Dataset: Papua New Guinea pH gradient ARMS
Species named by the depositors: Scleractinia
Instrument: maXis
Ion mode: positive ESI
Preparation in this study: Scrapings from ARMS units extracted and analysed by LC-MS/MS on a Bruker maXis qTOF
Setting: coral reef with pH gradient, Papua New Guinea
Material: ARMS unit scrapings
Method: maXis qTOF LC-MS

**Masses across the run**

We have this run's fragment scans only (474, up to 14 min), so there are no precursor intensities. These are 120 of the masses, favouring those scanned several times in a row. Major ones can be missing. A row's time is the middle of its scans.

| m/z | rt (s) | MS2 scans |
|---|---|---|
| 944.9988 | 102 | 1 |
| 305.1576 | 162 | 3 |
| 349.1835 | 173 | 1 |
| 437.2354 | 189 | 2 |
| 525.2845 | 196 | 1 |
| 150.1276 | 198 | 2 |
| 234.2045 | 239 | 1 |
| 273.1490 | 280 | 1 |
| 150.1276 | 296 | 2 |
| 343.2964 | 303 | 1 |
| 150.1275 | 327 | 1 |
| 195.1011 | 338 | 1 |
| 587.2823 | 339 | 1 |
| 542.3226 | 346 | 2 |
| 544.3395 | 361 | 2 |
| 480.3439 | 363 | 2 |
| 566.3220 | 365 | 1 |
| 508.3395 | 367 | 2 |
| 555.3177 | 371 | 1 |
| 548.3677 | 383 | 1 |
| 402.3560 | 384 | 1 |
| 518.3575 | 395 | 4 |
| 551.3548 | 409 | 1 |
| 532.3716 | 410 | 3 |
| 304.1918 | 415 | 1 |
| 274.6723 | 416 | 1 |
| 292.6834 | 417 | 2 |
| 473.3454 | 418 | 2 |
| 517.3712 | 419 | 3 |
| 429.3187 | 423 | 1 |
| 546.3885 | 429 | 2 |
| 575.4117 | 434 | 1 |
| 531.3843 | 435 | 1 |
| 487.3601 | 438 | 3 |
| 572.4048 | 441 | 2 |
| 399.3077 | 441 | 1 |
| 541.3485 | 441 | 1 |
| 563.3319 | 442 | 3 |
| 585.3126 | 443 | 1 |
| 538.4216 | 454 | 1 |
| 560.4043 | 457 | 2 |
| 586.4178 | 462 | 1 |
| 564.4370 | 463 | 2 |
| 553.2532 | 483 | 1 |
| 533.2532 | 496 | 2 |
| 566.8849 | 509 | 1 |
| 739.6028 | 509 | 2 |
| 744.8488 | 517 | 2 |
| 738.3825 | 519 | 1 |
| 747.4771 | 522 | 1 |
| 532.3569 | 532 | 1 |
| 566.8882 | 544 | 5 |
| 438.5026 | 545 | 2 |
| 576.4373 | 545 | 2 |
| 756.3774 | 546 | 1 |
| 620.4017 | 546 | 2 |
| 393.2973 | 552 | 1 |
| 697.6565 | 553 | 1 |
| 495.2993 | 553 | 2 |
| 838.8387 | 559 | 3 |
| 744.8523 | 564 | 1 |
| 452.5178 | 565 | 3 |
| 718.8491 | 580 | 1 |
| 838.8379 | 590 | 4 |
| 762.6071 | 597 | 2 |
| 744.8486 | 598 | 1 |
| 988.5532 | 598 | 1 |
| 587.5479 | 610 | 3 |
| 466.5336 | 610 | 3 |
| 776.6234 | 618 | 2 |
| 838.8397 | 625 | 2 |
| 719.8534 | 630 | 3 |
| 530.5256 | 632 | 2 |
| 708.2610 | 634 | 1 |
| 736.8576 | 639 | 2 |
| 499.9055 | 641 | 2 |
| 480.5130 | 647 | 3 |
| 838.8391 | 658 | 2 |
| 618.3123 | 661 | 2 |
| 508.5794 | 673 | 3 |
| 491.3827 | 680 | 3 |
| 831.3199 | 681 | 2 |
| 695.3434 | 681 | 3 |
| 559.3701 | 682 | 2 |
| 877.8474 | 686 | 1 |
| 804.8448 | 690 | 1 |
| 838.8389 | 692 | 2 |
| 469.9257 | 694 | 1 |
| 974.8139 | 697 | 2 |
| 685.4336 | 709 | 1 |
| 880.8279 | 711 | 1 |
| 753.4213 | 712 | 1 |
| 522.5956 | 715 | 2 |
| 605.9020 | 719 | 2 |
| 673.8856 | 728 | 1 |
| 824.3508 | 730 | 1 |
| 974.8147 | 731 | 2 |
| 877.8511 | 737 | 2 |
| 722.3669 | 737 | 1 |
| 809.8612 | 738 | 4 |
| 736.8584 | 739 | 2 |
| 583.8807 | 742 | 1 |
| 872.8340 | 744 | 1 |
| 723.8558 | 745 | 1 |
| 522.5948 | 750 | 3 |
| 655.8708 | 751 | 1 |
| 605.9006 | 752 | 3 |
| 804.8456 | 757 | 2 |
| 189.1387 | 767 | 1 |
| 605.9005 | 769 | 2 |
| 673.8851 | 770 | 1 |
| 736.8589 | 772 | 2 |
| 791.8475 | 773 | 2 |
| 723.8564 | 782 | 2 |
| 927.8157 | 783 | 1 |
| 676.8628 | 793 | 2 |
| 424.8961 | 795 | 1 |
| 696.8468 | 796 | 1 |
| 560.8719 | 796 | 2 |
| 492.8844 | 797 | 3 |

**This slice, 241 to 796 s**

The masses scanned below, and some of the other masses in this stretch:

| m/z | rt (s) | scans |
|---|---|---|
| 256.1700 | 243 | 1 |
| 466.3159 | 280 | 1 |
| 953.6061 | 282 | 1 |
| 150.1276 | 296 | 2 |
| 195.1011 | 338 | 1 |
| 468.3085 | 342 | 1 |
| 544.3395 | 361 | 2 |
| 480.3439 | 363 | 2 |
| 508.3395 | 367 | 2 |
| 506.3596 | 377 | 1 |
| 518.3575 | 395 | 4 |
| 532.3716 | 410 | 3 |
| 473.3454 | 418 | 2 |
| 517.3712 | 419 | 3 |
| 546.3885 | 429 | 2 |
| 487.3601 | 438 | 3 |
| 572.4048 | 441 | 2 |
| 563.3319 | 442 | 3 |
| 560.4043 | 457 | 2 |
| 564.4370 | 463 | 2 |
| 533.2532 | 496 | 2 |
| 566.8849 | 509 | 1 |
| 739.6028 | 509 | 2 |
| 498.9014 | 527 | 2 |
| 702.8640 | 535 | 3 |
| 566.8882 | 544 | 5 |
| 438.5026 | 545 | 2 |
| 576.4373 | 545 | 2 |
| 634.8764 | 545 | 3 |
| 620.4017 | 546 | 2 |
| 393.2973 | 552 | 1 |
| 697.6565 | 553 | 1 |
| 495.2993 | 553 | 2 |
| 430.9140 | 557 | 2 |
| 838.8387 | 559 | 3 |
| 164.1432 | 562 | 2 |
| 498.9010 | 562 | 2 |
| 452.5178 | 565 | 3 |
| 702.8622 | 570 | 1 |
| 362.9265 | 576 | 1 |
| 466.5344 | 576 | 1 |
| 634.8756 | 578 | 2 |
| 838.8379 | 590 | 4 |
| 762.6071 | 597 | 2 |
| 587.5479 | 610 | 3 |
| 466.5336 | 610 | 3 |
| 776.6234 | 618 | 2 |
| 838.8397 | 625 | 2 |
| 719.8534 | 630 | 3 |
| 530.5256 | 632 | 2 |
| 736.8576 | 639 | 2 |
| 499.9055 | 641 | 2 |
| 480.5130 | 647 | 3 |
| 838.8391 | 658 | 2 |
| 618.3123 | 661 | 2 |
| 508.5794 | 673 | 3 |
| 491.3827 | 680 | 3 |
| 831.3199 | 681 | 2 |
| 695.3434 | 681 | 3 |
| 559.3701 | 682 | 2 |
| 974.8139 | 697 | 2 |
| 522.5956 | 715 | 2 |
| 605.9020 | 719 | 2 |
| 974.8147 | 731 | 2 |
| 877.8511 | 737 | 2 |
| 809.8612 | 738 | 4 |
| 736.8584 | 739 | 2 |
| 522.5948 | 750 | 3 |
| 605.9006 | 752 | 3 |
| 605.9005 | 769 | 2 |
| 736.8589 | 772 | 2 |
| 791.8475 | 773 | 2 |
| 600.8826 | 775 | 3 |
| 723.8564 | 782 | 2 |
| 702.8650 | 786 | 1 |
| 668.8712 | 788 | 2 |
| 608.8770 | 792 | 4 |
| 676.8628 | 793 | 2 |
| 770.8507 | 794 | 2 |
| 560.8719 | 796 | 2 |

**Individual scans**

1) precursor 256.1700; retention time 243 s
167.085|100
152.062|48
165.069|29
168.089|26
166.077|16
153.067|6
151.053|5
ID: The ion is C17H22NO+. Confidence 1.00. Class: Benzene and substituted derivatives.
Assigned peaks: 167.085: C13H11+

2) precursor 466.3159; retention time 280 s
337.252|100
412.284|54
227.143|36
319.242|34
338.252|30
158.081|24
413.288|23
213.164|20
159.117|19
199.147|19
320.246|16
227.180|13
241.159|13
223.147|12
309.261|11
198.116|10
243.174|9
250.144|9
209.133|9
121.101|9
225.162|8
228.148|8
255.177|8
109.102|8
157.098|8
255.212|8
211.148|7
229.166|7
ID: Likely glycocholic acid, CC(CCC(=O)NCC(=O)O)C1CCC2C3C(O)CC4CC(O)CCC4(C)C3CC(O)C12C (C26H43NO6, [M+H]+). Confidence 0.86. Class: Steroids and steroid derivatives.
Assigned peaks: 109.102: C8H13+ | 121.101: C9H13+ | 158.081: C7H12NO3+ from *C(C)CCC(=O)NCC(=O)O | 159.117: C12H15+ | 199.147: C15H19+ | 209.133: C16H17+ | 211.148: C16H19+ | 213.164: C16H21+ | 223.147: C17H19+ | 225.162: C17H21+ | 227.143: C16H19O+ | 227.180: C17H23+ | 241.159: C17H21O+ | 243.174: C17H23O+ | 250.144: C14H20NO3+ | 255.212: C19H27+ | 319.242: C24H31+ | 337.252: C24H33O+ | 412.284: C26H38NO3+
Structure candidates for C26H43NO6 [M+H]+, most likely first: glycocholic acid, CC(CCC(=O)NCC(=O)O)C1CCC2C3C(O)CC4CC(O)CCC4(C)C3CC(O)C12C (86%) | none of these (14%)

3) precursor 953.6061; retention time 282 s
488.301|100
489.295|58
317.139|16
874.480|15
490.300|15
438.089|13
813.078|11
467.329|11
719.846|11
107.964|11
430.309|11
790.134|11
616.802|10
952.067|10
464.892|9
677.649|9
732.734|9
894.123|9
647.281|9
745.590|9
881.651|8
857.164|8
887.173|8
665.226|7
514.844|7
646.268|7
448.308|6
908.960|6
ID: Comes out with scan 2, and the two masses fit one molecule, C26H43NO6, as [M+H]+ there and [2M+Na]+ here. That would make the ion C52H86N2NaO12+.
Assigned peaks: 448.308: C26H42NO5+

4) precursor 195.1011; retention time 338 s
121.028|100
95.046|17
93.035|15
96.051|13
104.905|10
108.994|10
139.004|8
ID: Likely formula C11H14O3 ([M+H]+, ion C11H15O3+). Confidence 0.97.
Assigned peaks: 93.035: C6H5O+ | 121.028: C7H5O2+

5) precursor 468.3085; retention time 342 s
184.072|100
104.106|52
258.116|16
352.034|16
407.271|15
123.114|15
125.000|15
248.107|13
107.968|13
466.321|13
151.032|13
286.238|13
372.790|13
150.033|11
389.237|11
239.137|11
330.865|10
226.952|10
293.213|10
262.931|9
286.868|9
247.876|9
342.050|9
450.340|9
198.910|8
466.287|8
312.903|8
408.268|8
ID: The ion is C22H47NO7P+. Confidence 1.00. Class: Glycerophospholipids.
Assigned peaks: 104.106: C5H14NO+ | 125.000: C2H6O4P+ | 184.072: C5H15NO4P+ | 286.238: C16H32NO3+

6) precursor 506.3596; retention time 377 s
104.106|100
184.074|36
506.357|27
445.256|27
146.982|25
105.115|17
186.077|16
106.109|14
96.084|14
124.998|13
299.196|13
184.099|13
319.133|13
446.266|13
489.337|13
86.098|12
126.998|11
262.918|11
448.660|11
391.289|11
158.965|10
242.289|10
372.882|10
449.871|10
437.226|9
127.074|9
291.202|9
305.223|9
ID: The ion is C26H53NO6P+. Confidence 0.94. Class: Glycerophospholipids.
Assigned peaks: 104.106: C5H14NO+ | 124.998: C2H6O4P+ | 127.074: C7H11O2+ | 146.982: C4H4O4P+ | 299.196: C13H32O5P+ | 305.223: C16H34O3P+ | 489.337: C26H50O6P+ | 506.357: precursor

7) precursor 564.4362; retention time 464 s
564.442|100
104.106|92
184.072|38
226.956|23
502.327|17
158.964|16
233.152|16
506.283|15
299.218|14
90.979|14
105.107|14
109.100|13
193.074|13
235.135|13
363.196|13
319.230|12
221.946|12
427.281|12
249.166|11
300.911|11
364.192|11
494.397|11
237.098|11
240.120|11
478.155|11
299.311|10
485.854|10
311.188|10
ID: Tentative composition C30H63NO6P+. A better scan would help confirm this.

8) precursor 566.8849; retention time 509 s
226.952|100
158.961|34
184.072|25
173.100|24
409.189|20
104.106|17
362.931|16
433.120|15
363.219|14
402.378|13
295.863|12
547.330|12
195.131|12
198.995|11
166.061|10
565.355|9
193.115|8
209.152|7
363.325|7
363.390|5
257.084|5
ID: Likely salt cluster ion. A better scan would help confirm this. Confidence 0.77.

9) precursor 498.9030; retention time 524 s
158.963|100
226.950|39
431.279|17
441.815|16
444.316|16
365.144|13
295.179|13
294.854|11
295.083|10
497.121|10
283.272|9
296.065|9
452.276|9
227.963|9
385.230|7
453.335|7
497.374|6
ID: Likely salt cluster ion. A better scan would help confirm this. Confidence 0.76.

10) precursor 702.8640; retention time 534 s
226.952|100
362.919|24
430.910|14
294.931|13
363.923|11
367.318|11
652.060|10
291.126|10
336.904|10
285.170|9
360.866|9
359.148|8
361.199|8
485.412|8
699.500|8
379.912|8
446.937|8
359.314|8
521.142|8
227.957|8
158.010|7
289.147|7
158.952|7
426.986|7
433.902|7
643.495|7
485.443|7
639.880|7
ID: Likely salt cluster ion. A better scan would help confirm this. Confidence 0.76.

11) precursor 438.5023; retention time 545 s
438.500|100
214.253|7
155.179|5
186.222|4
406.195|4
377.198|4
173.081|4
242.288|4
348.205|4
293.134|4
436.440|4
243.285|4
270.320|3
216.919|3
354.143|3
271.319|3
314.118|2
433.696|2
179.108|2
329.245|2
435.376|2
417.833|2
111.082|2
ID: Tentative composition C30H64N+.

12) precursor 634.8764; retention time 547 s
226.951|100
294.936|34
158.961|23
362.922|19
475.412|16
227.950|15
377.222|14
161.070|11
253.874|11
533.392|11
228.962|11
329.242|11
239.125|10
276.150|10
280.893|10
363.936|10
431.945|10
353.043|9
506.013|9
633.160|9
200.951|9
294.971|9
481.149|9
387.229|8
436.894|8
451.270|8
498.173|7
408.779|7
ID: Likely salt cluster ion. A better scan would help confirm this. Confidence 0.78.

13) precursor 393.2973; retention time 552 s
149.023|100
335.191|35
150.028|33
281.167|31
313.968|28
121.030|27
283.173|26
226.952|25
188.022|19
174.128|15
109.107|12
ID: The ion is C22H42NaO4+. A better scan would help confirm this.

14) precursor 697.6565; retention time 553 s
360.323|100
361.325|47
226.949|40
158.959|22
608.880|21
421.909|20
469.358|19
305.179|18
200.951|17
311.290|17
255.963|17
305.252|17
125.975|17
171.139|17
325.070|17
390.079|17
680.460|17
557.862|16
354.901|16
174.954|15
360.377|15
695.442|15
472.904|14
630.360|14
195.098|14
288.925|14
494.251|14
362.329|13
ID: Tentative composition C44H86N2NaO2+. Another ion of the same compound would help confirm this. Some main peaks are unassigned, so the spectrum may be mixed.

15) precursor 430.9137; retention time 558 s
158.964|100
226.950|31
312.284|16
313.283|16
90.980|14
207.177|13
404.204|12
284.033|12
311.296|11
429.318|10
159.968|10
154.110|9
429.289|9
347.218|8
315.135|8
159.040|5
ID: Likely salt cluster ion. Confidence 0.80.

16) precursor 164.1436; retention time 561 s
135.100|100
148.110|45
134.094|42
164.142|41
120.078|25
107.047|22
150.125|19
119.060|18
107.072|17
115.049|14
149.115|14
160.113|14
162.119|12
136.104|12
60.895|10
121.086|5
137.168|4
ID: The ion is C11H18N+. A better scan would help confirm this. Some main peaks are unassigned, so the spectrum may be mixed.

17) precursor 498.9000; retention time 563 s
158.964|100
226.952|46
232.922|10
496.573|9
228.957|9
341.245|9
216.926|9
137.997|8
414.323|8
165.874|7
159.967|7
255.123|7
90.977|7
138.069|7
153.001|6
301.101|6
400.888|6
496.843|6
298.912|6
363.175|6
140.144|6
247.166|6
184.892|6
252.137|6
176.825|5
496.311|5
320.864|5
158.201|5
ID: Likely salt cluster ion. A better scan would help confirm this. Confidence 0.66.

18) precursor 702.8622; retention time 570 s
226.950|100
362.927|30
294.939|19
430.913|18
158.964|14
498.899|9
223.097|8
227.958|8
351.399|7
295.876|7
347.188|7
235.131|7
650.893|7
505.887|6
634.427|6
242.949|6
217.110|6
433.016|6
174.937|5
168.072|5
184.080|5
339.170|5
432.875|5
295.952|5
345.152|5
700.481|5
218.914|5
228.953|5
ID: Likely salt cluster ion. A better scan would help confirm this. Confidence 0.79.

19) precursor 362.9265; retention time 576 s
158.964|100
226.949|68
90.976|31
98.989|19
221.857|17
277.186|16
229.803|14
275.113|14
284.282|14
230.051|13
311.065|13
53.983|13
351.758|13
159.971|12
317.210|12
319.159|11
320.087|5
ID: Likely salt cluster ion. A better scan would help confirm this. Confidence 0.76.

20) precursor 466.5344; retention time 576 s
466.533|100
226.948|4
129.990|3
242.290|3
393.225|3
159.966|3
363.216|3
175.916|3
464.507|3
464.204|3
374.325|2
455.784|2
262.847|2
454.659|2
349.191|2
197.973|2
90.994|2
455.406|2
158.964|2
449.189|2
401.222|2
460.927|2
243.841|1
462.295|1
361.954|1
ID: Tentative composition C32H68N+. A better scan would help confirm this.

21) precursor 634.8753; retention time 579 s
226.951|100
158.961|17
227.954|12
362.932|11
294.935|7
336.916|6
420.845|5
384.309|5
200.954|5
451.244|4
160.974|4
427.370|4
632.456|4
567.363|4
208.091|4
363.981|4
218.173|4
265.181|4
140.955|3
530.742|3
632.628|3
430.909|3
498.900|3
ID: Likely salt cluster ion. Confidence 0.80.

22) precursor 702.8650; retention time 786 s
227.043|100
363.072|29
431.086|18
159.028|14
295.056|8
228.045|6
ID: Likely salt cluster ion. A better scan would help confirm this. Confidence 0.70.

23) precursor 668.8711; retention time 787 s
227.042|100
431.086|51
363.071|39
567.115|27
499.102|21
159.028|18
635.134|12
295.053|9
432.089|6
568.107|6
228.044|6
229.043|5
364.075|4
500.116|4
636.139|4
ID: Likely inorganic or metal-containing ion. A better scan would help confirm this. Confidence 0.73.

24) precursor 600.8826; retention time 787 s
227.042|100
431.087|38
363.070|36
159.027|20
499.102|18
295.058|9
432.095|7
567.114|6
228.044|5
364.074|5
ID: Likely inorganic or metal-containing ion. A better scan would help confirm this. Confidence 0.75.

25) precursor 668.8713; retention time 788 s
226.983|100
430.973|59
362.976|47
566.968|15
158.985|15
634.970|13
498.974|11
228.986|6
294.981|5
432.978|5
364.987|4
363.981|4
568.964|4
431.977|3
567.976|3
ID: Likely inorganic or metal-containing ion. A better scan would help confirm this. Confidence 0.73.

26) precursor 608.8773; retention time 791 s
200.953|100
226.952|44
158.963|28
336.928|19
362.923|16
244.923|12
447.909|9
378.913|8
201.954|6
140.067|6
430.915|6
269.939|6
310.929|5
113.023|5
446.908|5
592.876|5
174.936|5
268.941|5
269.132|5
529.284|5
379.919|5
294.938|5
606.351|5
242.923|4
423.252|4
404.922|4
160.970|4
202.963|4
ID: Likely inorganic or metal-containing ion. A better scan would help confirm this. Confidence 0.78.

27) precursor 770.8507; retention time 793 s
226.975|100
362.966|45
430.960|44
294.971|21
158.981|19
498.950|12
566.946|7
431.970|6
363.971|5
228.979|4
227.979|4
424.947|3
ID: Likely salt cluster ion. A better scan would help confirm this. Confidence 0.88.

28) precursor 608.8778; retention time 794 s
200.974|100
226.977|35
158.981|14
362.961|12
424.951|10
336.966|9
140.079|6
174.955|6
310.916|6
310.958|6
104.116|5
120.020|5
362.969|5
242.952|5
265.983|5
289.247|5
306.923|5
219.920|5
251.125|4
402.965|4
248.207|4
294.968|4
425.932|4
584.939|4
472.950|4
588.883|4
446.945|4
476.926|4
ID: Likely inorganic or metal-containing ion. A better scan would help confirm this. Confidence 0.75.

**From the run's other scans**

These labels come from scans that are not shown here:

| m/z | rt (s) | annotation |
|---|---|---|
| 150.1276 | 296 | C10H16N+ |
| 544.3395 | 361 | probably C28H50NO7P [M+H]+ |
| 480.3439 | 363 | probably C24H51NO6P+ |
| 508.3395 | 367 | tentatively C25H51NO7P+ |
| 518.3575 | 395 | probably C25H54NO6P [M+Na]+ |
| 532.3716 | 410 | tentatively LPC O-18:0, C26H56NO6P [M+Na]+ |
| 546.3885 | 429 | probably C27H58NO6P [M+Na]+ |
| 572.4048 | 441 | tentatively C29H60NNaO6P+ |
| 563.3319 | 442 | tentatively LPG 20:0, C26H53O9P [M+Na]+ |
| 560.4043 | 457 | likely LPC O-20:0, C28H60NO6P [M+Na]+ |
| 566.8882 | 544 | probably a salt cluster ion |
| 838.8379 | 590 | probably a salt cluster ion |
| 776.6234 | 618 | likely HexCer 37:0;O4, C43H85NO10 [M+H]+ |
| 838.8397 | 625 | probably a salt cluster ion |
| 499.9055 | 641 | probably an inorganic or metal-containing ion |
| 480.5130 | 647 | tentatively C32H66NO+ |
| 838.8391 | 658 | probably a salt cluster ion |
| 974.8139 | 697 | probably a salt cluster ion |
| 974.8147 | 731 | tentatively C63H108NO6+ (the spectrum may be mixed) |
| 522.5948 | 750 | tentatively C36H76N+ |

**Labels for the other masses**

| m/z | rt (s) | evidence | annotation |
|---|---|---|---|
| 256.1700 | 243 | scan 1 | C17H22NO+ |
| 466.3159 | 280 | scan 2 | likely glycocholic acid, C26H43NO6 [M+H]+ |
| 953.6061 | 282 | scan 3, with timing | probably [2M+Na]+ of the molecule that gives 466.3159 (likely glycocholic acid) |
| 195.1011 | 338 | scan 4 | probably C11H14O3 [M+H]+ |
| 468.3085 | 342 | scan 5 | C22H47NO7P+ |
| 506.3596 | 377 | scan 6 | C26H53NO6P+ |
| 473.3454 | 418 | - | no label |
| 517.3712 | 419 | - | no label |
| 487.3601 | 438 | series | probably an ethoxylated polymer, in a series with steps of C2H4O |
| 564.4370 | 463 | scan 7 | tentatively C30H63NO6P+ |
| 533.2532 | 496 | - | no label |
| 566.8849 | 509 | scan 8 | probably a salt cluster ion |
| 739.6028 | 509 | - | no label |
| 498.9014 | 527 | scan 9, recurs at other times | probably a salt cluster ion (perhaps background, or a peak's tail) |
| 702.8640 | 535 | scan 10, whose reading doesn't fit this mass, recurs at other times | no label (perhaps background, or a peak's tail) |
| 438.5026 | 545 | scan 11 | tentatively C30H64N+ |
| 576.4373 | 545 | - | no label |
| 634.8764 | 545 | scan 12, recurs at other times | probably a salt cluster ion (perhaps background, or a peak's tail) |
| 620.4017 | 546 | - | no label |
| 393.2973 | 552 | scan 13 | probably C22H42NaO4+ |
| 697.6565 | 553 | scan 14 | tentatively C44H86N2NaO2+ (the spectrum may be mixed) |
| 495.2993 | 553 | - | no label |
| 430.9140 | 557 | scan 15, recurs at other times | probably a salt cluster ion (perhaps background, or a peak's tail) |
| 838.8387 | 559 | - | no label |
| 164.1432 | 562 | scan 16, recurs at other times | probably C11H18N+ (the spectrum may be mixed) (perhaps background, or a peak's tail) |
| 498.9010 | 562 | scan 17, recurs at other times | probably a salt cluster ion (perhaps background, or a peak's tail) |
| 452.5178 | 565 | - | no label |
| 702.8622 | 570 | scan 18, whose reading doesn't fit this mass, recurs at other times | no label (perhaps background, or a peak's tail) |
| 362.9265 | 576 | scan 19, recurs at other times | probably a salt cluster ion (perhaps background, or a peak's tail) |
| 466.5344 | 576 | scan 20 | tentatively C32H68N+ |
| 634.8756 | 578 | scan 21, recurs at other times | probably a salt cluster ion (perhaps background, or a peak's tail) |
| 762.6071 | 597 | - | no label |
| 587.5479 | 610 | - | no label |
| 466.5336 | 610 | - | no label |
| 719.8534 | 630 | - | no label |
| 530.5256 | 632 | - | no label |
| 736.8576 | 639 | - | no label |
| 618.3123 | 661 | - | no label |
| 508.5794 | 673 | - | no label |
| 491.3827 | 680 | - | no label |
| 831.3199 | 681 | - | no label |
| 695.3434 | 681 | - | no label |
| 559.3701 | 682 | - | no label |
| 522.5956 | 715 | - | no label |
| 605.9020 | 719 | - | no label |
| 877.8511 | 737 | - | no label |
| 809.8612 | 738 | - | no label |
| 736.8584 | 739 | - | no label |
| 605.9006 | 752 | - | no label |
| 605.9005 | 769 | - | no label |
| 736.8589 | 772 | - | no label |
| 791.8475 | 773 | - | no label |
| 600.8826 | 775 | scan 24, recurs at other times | probably an inorganic or metal-containing ion (perhaps background, or a peak's tail) |
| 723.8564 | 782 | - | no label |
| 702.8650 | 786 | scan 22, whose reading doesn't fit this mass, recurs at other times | no label (perhaps background, or a peak's tail) |
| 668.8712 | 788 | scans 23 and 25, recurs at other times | probably an inorganic or metal-containing ion (perhaps background, or a peak's tail) |
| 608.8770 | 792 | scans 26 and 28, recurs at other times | probably an inorganic or metal-containing ion (perhaps background, or a peak's tail) |
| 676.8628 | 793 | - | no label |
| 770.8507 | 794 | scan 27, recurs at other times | probably a salt cluster ion (perhaps background, or a peak's tail) |
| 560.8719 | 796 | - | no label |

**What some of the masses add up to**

- At 280 s, 2 masses probably come from one molecule, likely glycocholic acid (C26H43NO6): 466.3159 [M+H]+ and 953.6061 [2M+Na]+.